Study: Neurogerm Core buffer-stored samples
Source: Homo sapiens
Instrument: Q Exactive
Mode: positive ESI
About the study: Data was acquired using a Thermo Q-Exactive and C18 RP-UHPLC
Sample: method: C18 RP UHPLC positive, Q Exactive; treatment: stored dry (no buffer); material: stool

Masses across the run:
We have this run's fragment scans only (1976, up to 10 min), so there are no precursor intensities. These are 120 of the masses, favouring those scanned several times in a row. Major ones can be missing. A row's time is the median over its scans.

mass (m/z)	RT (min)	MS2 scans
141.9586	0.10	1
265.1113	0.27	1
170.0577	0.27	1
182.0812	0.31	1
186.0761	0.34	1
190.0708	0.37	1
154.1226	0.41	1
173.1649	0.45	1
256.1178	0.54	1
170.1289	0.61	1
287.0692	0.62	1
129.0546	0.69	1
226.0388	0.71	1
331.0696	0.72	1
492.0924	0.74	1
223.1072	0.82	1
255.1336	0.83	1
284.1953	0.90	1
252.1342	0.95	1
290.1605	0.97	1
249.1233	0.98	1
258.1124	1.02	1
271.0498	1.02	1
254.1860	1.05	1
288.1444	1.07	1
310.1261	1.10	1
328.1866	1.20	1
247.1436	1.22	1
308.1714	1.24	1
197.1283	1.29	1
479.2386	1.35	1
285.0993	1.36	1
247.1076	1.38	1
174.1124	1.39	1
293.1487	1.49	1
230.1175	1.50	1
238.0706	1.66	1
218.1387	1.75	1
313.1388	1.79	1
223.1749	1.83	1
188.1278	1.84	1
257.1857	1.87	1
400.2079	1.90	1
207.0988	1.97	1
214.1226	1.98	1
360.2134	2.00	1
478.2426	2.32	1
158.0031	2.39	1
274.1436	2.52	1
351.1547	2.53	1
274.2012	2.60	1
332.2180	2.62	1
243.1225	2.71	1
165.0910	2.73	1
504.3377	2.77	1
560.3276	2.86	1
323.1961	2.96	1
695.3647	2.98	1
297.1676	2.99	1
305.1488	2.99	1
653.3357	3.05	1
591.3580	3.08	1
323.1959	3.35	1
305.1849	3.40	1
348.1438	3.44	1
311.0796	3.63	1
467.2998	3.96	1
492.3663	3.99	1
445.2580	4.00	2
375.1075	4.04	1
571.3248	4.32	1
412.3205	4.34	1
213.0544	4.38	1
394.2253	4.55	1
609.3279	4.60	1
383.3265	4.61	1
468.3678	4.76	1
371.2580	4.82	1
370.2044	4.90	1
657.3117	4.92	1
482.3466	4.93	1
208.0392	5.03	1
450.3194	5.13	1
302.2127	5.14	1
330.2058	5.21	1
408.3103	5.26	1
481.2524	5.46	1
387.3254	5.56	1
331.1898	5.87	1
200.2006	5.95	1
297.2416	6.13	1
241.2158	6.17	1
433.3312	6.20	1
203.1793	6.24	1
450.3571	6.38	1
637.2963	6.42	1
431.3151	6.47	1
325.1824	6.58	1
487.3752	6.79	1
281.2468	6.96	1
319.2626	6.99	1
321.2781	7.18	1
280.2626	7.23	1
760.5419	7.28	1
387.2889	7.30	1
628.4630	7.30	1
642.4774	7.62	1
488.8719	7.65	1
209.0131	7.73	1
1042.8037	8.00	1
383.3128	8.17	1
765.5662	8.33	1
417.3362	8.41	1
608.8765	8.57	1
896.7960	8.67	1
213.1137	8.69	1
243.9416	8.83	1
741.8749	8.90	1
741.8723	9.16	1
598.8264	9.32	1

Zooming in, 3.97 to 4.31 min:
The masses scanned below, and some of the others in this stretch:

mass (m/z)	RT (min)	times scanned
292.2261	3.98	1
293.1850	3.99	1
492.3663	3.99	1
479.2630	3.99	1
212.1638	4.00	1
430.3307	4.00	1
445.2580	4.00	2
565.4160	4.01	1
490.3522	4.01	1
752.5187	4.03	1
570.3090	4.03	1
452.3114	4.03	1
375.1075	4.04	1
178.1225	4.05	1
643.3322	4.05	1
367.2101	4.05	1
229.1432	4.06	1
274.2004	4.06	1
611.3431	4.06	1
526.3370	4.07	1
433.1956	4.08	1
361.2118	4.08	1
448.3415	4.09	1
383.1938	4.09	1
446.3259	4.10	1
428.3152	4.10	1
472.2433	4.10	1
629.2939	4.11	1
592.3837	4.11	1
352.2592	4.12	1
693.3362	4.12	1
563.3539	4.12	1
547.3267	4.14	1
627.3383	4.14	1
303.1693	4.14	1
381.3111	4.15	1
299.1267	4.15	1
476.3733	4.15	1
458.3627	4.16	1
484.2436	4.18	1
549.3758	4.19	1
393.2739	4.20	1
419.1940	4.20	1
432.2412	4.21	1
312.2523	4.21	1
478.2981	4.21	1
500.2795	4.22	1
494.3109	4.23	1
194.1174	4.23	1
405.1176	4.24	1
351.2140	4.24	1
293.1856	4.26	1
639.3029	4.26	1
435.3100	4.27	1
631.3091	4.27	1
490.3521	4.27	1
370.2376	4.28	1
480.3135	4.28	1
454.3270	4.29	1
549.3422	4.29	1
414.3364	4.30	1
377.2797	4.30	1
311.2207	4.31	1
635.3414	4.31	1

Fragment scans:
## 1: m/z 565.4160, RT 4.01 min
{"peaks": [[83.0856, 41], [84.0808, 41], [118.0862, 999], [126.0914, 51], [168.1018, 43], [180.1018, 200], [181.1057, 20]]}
Small ions: 126.0914 C7H12NO+, 118.0862 C5H12NO2+.

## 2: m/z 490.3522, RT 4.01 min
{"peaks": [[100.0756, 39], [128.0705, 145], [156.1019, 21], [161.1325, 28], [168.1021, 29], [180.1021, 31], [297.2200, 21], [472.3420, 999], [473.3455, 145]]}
Composition C29H48NO5+; not identified further. (p = 0.99).
Annotated peaks:
- 472.3420 C29H46NO4+
- 128.0705 C6H10NO2+

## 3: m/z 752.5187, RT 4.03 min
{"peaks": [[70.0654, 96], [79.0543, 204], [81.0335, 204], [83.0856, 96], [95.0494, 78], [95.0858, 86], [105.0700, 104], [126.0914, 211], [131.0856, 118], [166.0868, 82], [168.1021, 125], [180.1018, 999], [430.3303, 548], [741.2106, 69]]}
Small ions: 166.0868 C9H12NO2+, 131.0856 C10H11+, 126.0914 C7H12NO+, 105.0700 C8H9+, 95.0858 C7H11+, 95.0494 C6H7O+, 83.0856 C6H11+, 81.0335 C5H5O+, 79.0543 C6H7+, 70.0654 C4H8N+. Ranked ion formulas (unconfirmed): C42H75NO8P+ 0.18.

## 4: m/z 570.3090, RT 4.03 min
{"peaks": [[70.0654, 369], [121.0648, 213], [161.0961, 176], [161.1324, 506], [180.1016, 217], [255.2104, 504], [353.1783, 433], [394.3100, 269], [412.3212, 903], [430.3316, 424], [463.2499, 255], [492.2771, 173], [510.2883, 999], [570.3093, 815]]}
C29H48NO8S+; most likely C29H47NO8S as [M+H]+. No structure assigned. (p = 0.93). Class: Steroids and steroid derivatives.
Annotated peaks:
- 570.3093 C29H48NO8S+ precursor
- 510.2883 C27H44NO6S+
- 492.2771 C27H42NO5S+
- 463.2499 C26H39O5S+
- 430.3316 C27H44NO3+
- 412.3212 C27H42NO2+
- 394.3100 C27H40NO+
- 353.1783 C19H29O4S+
- 255.2104 C19H27+
- 180.1016 C10H14NO2+
- 161.1324 C12H17+
- 161.0961 C11H13O+
- 121.0648 C8H9O+
- 70.0654 C4H8N+

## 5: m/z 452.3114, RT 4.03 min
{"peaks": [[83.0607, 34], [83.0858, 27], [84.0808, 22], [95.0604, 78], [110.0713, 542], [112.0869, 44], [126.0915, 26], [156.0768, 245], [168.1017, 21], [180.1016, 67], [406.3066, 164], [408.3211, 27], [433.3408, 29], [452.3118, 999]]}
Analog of FA 18:2 amide of histidine; mass difference +34.0055, +H2O2. So [M+H]+ of C24H41N3O5. The link is tentative.
Annotated peaks:
- 452.3118 C24H42N3O5+ precursor
- 406.3066 C23H40N3O3+
- 156.0768 C6H10N3O2+
- 112.0869 C5H10N3+
- 110.0713 C5H8N3+
- 95.0604 C5H7N2+
- 83.0607 C4H7N2+

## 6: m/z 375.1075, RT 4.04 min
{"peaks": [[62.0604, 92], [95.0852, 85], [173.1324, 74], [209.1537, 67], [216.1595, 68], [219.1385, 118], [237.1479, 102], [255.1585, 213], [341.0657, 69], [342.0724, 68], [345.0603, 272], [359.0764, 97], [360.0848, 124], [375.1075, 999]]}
Ion formula probably C19H19O8+. (p = 0.86). Class: Flavonoids.
Annotated peaks:
- 375.1075 C19H19O8+ precursor
- 360.0848 C18H16O8+•
- 359.0764 C18H15O8+
- 345.0603 C17H13O8+
- 342.0724 C18H14O7+•
- 341.0657 C18H13O7+
- 95.0852 C7H11+

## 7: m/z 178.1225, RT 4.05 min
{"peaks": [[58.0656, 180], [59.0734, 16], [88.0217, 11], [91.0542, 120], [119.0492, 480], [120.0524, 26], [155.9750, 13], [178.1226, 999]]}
Composition C11H16NO+; not identified further. (p = 1.00). Class: Benzene and substituted derivatives.
Annotated peaks:
- 178.1226 C11H16NO+ precursor
- 119.0492 C8H7O+
- 91.0542 C7H7+
- 58.0656 C3H8N+
Candidates for C11H16NO [M]+, with the chance of each:
- 0.34 (3-formylphenyl)methyl-trimethylazanium, C[N+](C)(C)Cc1cccc(C=O)c1
- 0.27 (2-formylphenyl)methyl-trimethylazanium, C[N+](C)(C)Cc1ccccc1C=O
- 0.16 trimethyl(phenacyl)azanium, C[N+](C)(C)CC(=O)c1ccccc1
- 0.04 (4-formylphenyl)methyl-trimethylazanium, C[N+](C)(C)Cc1ccc(C=O)cc1
- 0.19 none of these

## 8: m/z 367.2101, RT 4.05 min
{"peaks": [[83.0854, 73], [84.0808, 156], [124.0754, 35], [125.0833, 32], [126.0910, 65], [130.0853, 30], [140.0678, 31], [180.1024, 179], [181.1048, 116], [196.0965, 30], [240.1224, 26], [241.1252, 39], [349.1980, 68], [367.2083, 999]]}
Small ions: 84.0808 C5H10N+, 83.0854 C6H11+. Possible markers: 84.0808 (lysine or pipecolate immonium).

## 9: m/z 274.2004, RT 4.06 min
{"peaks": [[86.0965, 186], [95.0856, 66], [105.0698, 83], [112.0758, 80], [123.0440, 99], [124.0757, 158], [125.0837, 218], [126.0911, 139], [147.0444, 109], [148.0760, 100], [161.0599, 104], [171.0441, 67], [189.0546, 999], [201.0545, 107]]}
Small ions: 112.0758 C6H10NO+, 95.0856 C7H11+, 86.0965 C5H12N+. Possible markers: 86.0965 (leucine or isoleucine immonium).

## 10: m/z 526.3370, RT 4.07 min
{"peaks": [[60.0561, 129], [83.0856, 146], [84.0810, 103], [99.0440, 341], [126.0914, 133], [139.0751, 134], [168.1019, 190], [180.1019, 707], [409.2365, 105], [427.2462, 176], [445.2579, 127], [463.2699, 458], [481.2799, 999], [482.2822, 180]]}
Ion formula probably C28H48NO8+. (p = 0.59).
Annotated peaks:
- 481.2799 C26H41O8+
- 463.2699 C26H39O7+
- 445.2579 C26H37O6+
- 427.2462 C26H35O5+
- 409.2365 C26H33O4+
- 180.1019 C10H14NO2+
- 168.1019 C9H14NO2+
- 139.0751 C8H11O2+
- 126.0914 C7H12NO+
- 99.0440 C5H7O2+
- 84.0810 C5H10N+
- 83.0856 C6H11+

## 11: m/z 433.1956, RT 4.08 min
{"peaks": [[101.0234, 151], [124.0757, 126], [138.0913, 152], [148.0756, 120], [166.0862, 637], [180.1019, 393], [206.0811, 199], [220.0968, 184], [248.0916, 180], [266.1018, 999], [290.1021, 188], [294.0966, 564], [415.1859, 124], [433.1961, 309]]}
Composition C22H29N2O7+; not identified further. (p = 0.98).
Annotated peaks:
- 433.1961 C22H29N2O7+ precursor
- 415.1859 C22H27N2O6+
- 294.0966 C14H16NO6+
- 290.1021 C15H16NO5+
- 266.1018 C13H16NO5+
- 248.0916 C13H14NO4+
- 220.0968 C12H14NO3+
- 206.0811 C11H12NO3+
- 180.1019 C10H14NO2+
- 166.0862 C9H12NO2+
- 148.0756 C9H10NO+
- 138.0913 C8H12NO+
- 124.0757 C7H10NO+
- 101.0234 C4H5O3+

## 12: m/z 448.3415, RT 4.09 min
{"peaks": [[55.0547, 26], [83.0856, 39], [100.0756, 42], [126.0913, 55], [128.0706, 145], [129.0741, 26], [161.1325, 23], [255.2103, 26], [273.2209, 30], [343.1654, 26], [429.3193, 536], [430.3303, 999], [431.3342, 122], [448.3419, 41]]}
Ion formula probably C27H46NO4+. (p = 0.52).
Annotated peaks:
- 448.3419 C27H46NO4+ precursor
- 430.3303 C27H44NO3+
- 128.0706 C6H10NO2+
- 126.0913 C7H12NO+
- 100.0756 C5H10NO+

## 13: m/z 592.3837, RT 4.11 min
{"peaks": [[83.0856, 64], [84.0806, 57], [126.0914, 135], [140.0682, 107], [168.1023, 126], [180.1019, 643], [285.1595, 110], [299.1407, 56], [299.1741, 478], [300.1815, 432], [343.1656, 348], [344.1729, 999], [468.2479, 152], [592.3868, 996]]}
Small ions: 126.0914 C7H12NO+, 84.0806 C5H10N+, 83.0856 C6H11+.

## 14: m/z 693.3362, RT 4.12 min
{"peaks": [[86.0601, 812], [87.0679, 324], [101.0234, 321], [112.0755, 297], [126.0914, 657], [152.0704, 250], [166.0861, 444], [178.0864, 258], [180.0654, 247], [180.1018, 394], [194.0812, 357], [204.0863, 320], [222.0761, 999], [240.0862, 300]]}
Small ions: 126.0914 C7H12NO+, 101.0234 C4H5O3+, 86.0601 C4H8NO+.

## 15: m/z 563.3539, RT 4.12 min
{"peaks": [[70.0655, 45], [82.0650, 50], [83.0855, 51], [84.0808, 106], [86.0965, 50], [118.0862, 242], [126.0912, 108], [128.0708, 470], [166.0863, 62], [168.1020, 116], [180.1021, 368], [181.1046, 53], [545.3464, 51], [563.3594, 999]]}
Ranked ion formulas (unconfirmed): C27H51N2O10+ 0.73. Assuming C27H51N2O10+: assigned ions: 180.1021 C10H14NO2+, 168.1020 C9H14NO2+, 166.0863 C9H12NO2+, 128.0708 C6H10NO2+, 126.0912 C7H12NO+, 118.0862 C5H12NO2+, 86.0965 C5H12N+, 84.0808 C5H10N+, 83.0855 C6H11+, 82.0650 C5H8N+, 70.0655 C4H8N+.

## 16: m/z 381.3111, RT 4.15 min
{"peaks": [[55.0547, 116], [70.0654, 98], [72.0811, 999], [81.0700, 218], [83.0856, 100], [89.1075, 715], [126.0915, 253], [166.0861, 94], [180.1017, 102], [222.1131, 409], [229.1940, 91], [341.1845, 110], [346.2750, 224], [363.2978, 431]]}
Ion formula probably C22H41N2O3+. (p = 0.82).
Annotated peaks:
- 346.2750 C22H36NO2+
- 180.1017 C10H14NO2+
- 166.0861 C9H12NO2+
- 126.0915 C7H12NO+
- 89.1075 C4H13N2+
- 83.0856 C6H11+
- 81.0700 C6H9+
- 72.0811 C4H10N+
- 70.0654 C4H8N+
- 55.0547 C4H7+

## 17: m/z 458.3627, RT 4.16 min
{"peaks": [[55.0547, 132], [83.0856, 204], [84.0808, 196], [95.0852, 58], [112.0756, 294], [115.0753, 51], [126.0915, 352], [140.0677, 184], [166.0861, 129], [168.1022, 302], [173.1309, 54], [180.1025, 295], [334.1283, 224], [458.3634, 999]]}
Ion formula probably C29H48NO3+. (p = 0.83).
Annotated peaks:
- 458.3634 C29H48NO3+ precursor
- 180.1025 C10H14NO2+
- 168.1022 C9H14NO2+
- 166.0861 C9H12NO2+
- 126.0915 C7H12NO+
- 115.0753 C6H11O2+
- 112.0756 C6H10NO+
- 95.0852 C7H11+
- 84.0808 C5H10N+
- 83.0856 C6H11+
- 55.0547 C4H7+

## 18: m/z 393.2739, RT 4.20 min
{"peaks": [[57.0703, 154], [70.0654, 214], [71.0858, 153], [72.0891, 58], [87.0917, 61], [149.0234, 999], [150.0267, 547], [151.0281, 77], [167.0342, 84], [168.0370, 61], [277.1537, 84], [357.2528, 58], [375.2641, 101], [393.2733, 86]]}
Ion formula probably C22H37N2O4+. (p = 0.80).
Annotated peaks:
- 393.2733 C22H37N2O4+ precursor
- 375.2641 C22H35N2O3+
- 357.2528 C22H33N2O2+
- 277.1537 C15H21N2O3+
- 167.0342 C8H7O4+
- 149.0234 C8H5O3+
- 87.0917 C4H11N2+
- 71.0858 C5H11+
- 70.0654 C4H8N+
- 57.0703 C4H9+

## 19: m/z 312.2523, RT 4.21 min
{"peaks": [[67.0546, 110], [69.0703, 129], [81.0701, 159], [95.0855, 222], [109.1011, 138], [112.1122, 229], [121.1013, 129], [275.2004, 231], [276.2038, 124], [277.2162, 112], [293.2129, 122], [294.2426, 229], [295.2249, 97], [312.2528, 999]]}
Ion formula probably C18H34NO3+. (p = 0.84).
Annotated peaks:
- 312.2528 C18H34NO3+ precursor
- 294.2426 C18H32NO2+
- 277.2162 C18H29O2+
- 121.1013 C9H13+
- 112.1122 C7H14N+
- 109.1011 C8H13+
- 95.0855 C7H11+
- 81.0701 C6H9+
- 69.0703 C5H9+
- 67.0546 C5H7+

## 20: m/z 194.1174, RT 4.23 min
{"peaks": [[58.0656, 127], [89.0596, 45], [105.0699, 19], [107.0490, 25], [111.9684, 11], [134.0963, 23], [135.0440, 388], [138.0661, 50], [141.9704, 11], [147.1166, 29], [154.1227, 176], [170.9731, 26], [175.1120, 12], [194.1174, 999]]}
Composition C11H16NO2+; not identified further. (p = 0.99).
Annotated peaks:
- 194.1174 C11H16NO2+ precursor
- 135.0440 C8H7O2+
- 134.0963 C9H12N+
- 107.0490 C7H7O+
- 105.0699 C8H9+
- 58.0656 C3H8N+
Candidates for C11H16NO2 [M]+, with the chance of each:
- 0.13 (4-carboxyphenyl)methyl-trimethylazanium, C[N+](C)(C)Cc1ccc(C(=O)O)cc1
- 0.07 C[N+](C)(C)CC(=O)c1ccc(O)cc1 (in silico)
- 0.03 C[N+](C)(C)CC(=O)c1cccc(O)c1 (in silico)
- 0.03 C[N+](C)(C)Cc1ccccc1C(=O)O (in silico)
- 0.74 none of these

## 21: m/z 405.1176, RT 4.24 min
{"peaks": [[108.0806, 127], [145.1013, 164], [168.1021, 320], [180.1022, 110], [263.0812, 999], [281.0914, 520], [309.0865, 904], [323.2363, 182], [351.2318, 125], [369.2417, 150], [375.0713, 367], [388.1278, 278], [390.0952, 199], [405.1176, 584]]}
Small ions: 145.1013 C11H13+, 108.0806 C7H10N+.

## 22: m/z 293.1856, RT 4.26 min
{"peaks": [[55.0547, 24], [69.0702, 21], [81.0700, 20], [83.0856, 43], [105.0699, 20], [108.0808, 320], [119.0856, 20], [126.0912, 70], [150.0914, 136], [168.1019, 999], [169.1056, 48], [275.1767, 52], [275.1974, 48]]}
Composition C16H25N2O3+; not identified further. Possibly formed in the source. (p = 0.98).
Annotated peaks:
- 275.1767 C16H23N2O2+
- 168.1019 C9H14NO2+
- 150.0914 C9H12NO+
- 126.0912 C7H12NO+
- 108.0808 C7H10N+
- 83.0856 C6H11+

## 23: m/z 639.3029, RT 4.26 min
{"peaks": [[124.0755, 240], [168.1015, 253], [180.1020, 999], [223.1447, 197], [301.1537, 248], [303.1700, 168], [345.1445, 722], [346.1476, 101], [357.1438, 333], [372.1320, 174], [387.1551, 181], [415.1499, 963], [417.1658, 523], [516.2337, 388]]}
Ion formula probably C33H43N4O9+. (p = 0.70).
Annotated peaks:
- 516.2337 C26H34N3O8+
- 417.1658 C21H25N2O7+
- 415.1499 C21H23N2O7+
- 387.1551 C20H23N2O6+
- 372.1320 C19H20N2O6+•
- 357.1438 C19H21N2O5+
- 345.1445 C18H21N2O5+
- 303.1700 C17H23N2O3+
- 301.1537 C17H21N2O3+
- 223.1447 C12H19N2O2+
- 180.1020 C10H14NO2+
- 168.1015 C9H14NO2+
- 124.0755 C7H10NO+

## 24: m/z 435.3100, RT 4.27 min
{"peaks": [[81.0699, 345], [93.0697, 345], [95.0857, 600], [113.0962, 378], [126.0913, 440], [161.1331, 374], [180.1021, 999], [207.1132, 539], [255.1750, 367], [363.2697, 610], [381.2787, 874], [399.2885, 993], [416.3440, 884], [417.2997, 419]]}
Neutral losses: H2O to 417.2997, 2 H2O to 399.2885, 3 H2O to 381.2787. Small ions: 161.1331 C12H17+, 126.0913 C7H12NO+, 113.0962 C7H13O+, 95.0857 C7H11+, 93.0697 C7H9+, 81.0699 C6H9+.

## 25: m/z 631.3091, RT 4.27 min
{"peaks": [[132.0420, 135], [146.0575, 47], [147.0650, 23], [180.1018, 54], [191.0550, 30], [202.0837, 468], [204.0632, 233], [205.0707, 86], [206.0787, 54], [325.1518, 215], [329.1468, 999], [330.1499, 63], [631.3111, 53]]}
Ion formula probably C33H44N4NaO7+. (p = 0.51).
Annotated peaks:
- 631.3111 C33H44N4NaO7+ precursor
- 206.0787 C9H13NNaO3+
- 205.0707 C8H13O6+
- 204.0632 C9H11NNaO3+
- 202.0837 C10H13NNaO2+
- 180.1018 C10H14NO2+
- 146.0575 C7H9NNaO+
- 132.0420 C6H7NNaO+
Candidates for C33H44N4O7 [M+Na]+, with the chance of each:
- 0.25 CCC1=C(C)C(Cc2[nH]c(Cc3[nH]c(CC4NC(=O)C(C)=C4CCO)c(C)c3CCC(=O)O)c(CCC(=O)O)c2C)NC1=O
- 0.75 none of these

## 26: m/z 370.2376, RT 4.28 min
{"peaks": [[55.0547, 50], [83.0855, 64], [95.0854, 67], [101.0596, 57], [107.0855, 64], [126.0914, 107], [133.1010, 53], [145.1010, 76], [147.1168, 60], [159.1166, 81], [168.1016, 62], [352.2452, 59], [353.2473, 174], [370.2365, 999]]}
Small ions: 159.1166 C12H15+, 147.1168 C11H15+, 145.1010 C11H13+, 133.1010 C10H13+, 126.0914 C7H12NO+, 107.0855 C8H11+, 95.0854 C7H11+, 83.0855 C6H11+, 55.0547 C4H7+.

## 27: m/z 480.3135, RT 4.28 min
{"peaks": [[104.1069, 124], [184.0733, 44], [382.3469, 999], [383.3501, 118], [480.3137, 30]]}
Ranked ion formulas (unconfirmed): C27H46NO4S+ 0.57. Top candidate: [M+H]+ of C27H45NO4S. Assuming C27H46NO4S+: fragments: 382.3469 C27H44N+, 104.1069 C5H14NO+.

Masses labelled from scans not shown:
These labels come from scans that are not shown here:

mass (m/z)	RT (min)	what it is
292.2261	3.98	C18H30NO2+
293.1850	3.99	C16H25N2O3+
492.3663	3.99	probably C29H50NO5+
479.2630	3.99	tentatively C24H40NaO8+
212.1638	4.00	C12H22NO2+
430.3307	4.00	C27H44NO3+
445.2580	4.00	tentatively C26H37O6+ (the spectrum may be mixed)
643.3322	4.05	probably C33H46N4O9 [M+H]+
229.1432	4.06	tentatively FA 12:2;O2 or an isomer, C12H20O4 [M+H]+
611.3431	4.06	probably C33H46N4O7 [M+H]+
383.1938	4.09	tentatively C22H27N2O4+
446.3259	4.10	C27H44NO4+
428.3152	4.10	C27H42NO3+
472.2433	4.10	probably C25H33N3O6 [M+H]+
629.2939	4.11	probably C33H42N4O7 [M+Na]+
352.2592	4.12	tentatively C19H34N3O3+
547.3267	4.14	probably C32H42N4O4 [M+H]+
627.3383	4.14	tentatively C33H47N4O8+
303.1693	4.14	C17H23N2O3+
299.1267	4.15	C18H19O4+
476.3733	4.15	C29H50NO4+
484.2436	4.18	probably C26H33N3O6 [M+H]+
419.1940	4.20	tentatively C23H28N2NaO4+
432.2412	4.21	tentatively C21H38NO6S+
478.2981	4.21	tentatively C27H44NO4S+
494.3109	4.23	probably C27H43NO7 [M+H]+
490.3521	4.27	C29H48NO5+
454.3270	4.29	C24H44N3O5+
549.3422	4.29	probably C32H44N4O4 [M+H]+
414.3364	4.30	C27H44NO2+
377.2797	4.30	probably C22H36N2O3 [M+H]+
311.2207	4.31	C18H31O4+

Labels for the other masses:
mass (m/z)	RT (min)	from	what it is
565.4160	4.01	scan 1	unlabelled
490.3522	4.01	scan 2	C29H48NO5+
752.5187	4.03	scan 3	unlabelled
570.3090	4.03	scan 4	probably C29H47NO8S [M+H]+
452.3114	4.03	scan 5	probably C24H41N3O5 [M+H]+
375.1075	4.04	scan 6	tentatively C19H19O8+
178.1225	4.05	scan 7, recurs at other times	C11H16NO+ (perhaps background, or a peak's tail)
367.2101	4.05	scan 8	unlabelled
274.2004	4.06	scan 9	unlabelled
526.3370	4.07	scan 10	tentatively C28H48NO8+
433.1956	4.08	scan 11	C22H29N2O7+
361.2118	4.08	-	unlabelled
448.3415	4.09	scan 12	tentatively C27H46NO4+
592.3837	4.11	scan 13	unlabelled
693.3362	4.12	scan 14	unlabelled
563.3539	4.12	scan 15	unlabelled
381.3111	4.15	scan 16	tentatively C22H41N2O3+
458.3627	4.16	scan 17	tentatively C29H48NO3+
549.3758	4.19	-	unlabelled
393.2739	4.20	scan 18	tentatively C22H37N2O4+
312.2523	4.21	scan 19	tentatively C18H34NO3+
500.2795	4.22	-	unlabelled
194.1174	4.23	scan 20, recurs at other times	C11H16NO2+ (perhaps background, or a peak's tail)
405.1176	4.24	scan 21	unlabelled
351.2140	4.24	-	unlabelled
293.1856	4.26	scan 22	C16H25N2O3+
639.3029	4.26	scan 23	tentatively C33H43N4O9+
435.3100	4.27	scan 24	unlabelled
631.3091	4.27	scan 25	tentatively C33H44N4NaO7+
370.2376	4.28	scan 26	unlabelled
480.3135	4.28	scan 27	unlabelled
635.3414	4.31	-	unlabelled